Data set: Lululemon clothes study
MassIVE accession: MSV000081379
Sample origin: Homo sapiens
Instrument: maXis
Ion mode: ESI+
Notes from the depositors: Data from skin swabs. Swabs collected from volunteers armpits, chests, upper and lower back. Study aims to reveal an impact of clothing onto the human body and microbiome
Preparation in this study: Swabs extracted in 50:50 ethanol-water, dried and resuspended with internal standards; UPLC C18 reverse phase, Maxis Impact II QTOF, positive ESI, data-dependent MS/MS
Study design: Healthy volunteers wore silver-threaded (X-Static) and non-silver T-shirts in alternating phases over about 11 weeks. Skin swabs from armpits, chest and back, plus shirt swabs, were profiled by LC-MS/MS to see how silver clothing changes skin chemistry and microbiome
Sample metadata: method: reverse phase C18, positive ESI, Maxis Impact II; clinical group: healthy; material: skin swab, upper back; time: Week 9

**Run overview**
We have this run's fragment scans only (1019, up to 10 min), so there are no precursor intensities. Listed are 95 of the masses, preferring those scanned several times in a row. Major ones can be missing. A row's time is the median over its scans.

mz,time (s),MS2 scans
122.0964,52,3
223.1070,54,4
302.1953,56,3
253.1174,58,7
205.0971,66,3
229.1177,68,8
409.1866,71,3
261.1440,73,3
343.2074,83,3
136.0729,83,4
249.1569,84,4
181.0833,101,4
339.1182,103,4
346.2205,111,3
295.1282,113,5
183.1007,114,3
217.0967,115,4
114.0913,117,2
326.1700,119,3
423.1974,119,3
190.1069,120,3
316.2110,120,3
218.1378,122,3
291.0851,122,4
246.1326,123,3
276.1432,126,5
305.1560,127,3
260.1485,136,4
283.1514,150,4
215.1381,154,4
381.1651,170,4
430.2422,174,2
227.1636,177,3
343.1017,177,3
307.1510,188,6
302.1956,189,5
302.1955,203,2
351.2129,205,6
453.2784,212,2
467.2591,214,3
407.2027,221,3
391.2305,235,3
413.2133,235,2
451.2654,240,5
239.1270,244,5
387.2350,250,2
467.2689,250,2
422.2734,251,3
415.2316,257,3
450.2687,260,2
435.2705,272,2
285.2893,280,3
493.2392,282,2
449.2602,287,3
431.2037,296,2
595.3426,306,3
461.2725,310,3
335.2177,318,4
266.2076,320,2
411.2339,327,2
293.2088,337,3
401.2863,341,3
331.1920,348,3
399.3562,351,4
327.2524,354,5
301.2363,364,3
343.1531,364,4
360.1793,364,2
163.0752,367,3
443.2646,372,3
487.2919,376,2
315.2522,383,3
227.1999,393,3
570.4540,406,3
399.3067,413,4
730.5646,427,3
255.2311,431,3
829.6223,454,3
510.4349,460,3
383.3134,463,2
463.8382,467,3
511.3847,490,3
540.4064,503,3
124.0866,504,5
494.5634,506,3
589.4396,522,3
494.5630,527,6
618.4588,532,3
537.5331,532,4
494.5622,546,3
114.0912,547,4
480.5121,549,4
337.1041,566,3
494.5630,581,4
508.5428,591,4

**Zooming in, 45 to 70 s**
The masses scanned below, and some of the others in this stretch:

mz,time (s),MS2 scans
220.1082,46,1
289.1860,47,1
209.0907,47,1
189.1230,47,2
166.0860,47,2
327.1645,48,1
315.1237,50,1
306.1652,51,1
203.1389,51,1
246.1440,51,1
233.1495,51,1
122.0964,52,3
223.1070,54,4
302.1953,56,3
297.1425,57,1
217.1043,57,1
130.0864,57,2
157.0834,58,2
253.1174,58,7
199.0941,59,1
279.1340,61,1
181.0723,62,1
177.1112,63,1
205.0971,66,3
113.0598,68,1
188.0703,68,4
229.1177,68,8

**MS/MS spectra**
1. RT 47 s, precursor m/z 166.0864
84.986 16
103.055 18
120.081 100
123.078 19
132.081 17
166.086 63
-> Likely formula C9H11NO2 ([M+H]+, ion C9H12NO2+).
Candidates for C9H11NO2 [M+H]+, with the chance of each:
- Phenylalanine, NC(Cc1ccccc1)C(=O)O, p=0.26
- Atrolactamide, CC(O)(C(N)=O)c1ccccc1, p=0.04
- none of these, p=0.70
Annotated peaks:
- 103.055 C8H7+ loss of CH5NO2
- 120.081 C8H10N+ loss of CH2O2
- 166.086 precursor

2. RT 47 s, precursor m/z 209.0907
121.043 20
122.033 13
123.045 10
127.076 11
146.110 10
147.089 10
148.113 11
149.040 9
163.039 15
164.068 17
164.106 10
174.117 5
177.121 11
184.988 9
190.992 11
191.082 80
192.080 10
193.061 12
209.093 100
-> Ranked ion formulas (unconfirmed): C10H13N2O3+, score 0.71. If right, neutral C10H12N2O3, [M+H]+. Assuming C10H13N2O3+: fragments: 193.061 C9H9N2O3+, 191.082 C10H11N2O2+, 163.039 C9H7O3+, 127.076 C7H11O2+, 123.045 C7H7O2+. Precursor loses H2O to 191.082, CH3NO to 164.068.

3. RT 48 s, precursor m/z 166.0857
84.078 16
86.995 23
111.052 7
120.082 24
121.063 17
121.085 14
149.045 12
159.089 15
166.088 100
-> Tentative composition C9H12NO2+.

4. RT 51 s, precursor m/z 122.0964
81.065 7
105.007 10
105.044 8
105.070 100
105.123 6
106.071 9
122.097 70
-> Composition C8H12N+; not identified further. This scan alone may not settle the call.
Annotated peaks:
- 105.070 C8H9+ loss of NH3
- 122.097 precursor

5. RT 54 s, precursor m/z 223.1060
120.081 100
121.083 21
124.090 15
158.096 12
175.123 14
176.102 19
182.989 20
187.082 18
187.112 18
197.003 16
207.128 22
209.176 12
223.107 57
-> Tentative composition C11H15N2O3+. This scan alone may not settle the call.

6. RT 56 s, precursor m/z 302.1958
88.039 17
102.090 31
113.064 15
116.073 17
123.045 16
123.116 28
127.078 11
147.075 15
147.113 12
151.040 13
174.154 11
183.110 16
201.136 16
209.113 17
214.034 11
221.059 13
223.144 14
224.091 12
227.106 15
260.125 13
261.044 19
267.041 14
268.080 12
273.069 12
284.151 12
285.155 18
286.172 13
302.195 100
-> Fragments with one fitting formula: 88.039 C3H6NO2+.

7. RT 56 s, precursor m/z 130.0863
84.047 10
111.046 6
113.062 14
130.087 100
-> Composition C6H12NO2+; not identified further. This scan alone may not settle the call.

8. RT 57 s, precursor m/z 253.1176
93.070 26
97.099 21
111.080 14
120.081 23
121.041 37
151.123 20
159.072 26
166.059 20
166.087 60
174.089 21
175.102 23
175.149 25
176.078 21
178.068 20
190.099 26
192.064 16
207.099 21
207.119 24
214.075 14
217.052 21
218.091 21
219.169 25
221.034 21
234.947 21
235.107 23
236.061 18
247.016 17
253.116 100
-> Ranked ion formulas (unconfirmed): C12H17N2O4+, score 0.44. Precursor loses H2O to 235.107.

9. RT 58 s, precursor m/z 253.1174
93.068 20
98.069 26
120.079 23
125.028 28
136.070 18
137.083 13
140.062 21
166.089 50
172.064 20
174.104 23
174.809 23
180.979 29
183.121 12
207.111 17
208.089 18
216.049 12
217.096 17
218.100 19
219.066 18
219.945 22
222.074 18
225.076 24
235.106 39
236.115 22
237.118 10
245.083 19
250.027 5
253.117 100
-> Precursor loses H2O to 235.106, CH5N to 222.074, 2 H2O to 217.096, CH2O2 to 207.111.

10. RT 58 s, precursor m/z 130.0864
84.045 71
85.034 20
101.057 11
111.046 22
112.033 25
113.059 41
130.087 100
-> Likely formula C6H11NO2 ([M+H]+, ion C6H12NO2+).
Annotated peaks:
- 84.045 C4H6NO+ loss of C2H6O
- 113.059 C6H9O2+ loss of NH3
- 130.087 precursor

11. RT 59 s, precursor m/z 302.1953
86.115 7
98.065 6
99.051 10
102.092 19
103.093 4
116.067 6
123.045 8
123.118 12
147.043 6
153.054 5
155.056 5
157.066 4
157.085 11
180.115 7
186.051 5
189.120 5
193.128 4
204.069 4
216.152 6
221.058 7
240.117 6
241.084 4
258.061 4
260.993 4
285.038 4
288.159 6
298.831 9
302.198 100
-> Ranked ion formulas (unconfirmed): C15H28NO5+, score 0.27. Fragments with one fitting formula: 123.118 C9H15+.

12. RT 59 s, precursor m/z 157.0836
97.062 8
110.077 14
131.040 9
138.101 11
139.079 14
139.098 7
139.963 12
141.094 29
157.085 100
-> Tentative composition C6H14NaO3+. This scan alone may not settle the call.

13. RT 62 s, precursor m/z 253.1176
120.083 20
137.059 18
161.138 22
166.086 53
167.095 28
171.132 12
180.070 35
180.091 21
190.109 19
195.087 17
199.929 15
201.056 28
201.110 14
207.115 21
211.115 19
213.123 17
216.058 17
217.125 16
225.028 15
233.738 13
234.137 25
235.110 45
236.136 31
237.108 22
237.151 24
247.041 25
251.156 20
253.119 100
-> Tentative composition C12H17N2O4+.

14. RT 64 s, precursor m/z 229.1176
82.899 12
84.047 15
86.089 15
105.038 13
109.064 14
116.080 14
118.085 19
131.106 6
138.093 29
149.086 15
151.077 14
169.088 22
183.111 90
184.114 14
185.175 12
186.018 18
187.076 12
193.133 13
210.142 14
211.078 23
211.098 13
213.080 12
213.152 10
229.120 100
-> Composition C10H17N2O4+; not identified further. This scan alone may not settle the call.

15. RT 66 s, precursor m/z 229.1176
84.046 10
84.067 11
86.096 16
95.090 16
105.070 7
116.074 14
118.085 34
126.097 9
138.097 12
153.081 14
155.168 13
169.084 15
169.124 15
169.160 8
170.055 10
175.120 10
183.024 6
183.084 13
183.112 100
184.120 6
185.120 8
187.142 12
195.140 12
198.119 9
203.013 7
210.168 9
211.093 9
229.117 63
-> [M+H]+ of C10H16N2O4; a weak lead is Pyroglutamylvaline, CC(C)C(NC(=O)C1CCC(=O)N1)C(=O)O or something close to it.
Annotated peaks:
- 84.046 C4H6NO+ loss of C6H11NO3
- 86.096 C5H12N+ loss of C5H5NO4
- 105.070 C8H9+ loss of C2H8N2O4
- 118.085 C5H12NO2+ loss of C5H5NO2
- 169.084 C9H13O3+ loss of CH4N2O
- 183.112 C9H15N2O2+ loss of CH2O2
- 229.117 precursor

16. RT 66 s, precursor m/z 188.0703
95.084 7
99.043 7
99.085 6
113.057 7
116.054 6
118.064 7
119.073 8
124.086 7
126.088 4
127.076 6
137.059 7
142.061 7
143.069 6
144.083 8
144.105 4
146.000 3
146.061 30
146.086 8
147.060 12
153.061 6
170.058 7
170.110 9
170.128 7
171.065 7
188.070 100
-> Composition C11H10NO2+; not identified further.

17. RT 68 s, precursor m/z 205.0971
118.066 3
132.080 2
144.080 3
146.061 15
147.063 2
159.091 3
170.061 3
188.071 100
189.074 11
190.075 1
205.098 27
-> Putatively Tryptophan (C11H12N2O2, [M+H]+): NC(Cc1c[nH]c2ccccc12)C(=O)O The spectrum does not separate it from O=C(O)CNCc1c[nH]c2ccccc12. Class: Indoles and derivatives.
Annotated peaks:
- 118.066 C8H8N+ loss of C3H5NO2
- 132.080 C9H10N+ loss of C2H3NO2
- 144.080 C10H10N+ loss of CH3NO2
- 146.061 C9H8NO+ loss of C2H5NO
- 159.091 C10H11N2+ loss of CH2O2
- 170.061 C11H8NO+ loss of H2O + NH3
- 188.071 C11H10NO2+ loss of NH3
- 205.098 precursor

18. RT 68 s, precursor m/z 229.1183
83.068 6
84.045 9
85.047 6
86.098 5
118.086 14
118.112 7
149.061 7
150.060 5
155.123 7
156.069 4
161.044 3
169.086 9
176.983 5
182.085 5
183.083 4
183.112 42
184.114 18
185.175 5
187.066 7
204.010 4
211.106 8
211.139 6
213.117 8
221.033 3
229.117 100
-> Likely formula C10H16N2O4 ([M+H]+, ion C10H17N2O4+).
Candidates for C10H16N2O4 [M+H]+, with the chance of each:
- Pyroglutamylvaline, CC(C)C(NC(=O)C1CCC(=O)N1)C(=O)O, p=0.43
- none of these, p=0.57
Annotated peaks:
- 84.045 C4H6NO+ loss of C6H11NO3
- 86.098 C5H12N+ loss of C5H5NO4
- 118.086 C5H12NO2+ loss of C5H5NO2
- 149.061 C9H9O2+
- 169.086 C9H13O3+ loss of CH4N2O
- 183.112 C9H15N2O2+ loss of CH2O2
- 211.106 C10H15N2O3+ loss of H2O
- 229.117 precursor

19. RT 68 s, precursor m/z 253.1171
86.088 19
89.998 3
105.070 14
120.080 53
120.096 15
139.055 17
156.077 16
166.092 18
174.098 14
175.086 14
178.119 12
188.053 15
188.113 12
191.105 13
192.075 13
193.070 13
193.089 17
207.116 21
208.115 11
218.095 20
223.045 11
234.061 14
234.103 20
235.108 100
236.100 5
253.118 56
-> Ranked ion formulas (unconfirmed): C12H17N2O4+, score 0.81. If right, neutral C12H16N2O4, [M+H]+. Assuming C12H17N2O4+: assigned ions: 235.108 C12H15N2O3+, 175.086 C10H11N2O+, 139.055 C11H7+, 120.080 C8H10N+, 105.070 C8H9+. Precursor loses H2O to 235.108.

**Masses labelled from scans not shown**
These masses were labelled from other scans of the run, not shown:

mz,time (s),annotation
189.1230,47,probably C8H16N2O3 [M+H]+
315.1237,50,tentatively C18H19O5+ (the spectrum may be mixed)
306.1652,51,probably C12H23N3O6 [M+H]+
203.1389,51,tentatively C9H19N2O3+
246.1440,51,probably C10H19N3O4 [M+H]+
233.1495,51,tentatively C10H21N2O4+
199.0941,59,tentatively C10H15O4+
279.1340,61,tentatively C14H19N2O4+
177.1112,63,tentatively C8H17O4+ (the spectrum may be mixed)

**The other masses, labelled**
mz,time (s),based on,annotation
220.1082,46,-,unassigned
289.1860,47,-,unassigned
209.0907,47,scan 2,unassigned
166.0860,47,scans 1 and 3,probably C9H11NO2 [M+H]+
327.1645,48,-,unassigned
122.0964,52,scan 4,probably C8H12N+
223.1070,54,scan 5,tentatively C11H15N2O3+
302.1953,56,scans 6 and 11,unassigned
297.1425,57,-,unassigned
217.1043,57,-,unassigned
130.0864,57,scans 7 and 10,probably C6H11NO2 [M+H]+
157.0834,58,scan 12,tentatively C6H14NaO3+
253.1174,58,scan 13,tentatively C12H17N2O4+
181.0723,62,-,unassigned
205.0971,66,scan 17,"putatively Tryptophan or an isomer, C11H12N2O2 [M+H]+"
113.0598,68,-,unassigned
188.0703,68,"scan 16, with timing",probably [M+H-NH3]+ of the molecule that gives 205.0971 (putatively Tryptophan or an isomer)
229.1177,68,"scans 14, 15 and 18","tentatively Pyroglutamylvaline or an isomer, C10H16N2O4 [M+H]+"

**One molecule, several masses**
- At 66 s, 2 masses probably come from one molecule, putatively Tryptophan or an isomer (C11H12N2O2): 205.0971 [M+H]+ and 188.0703 [M+H-NH3]+.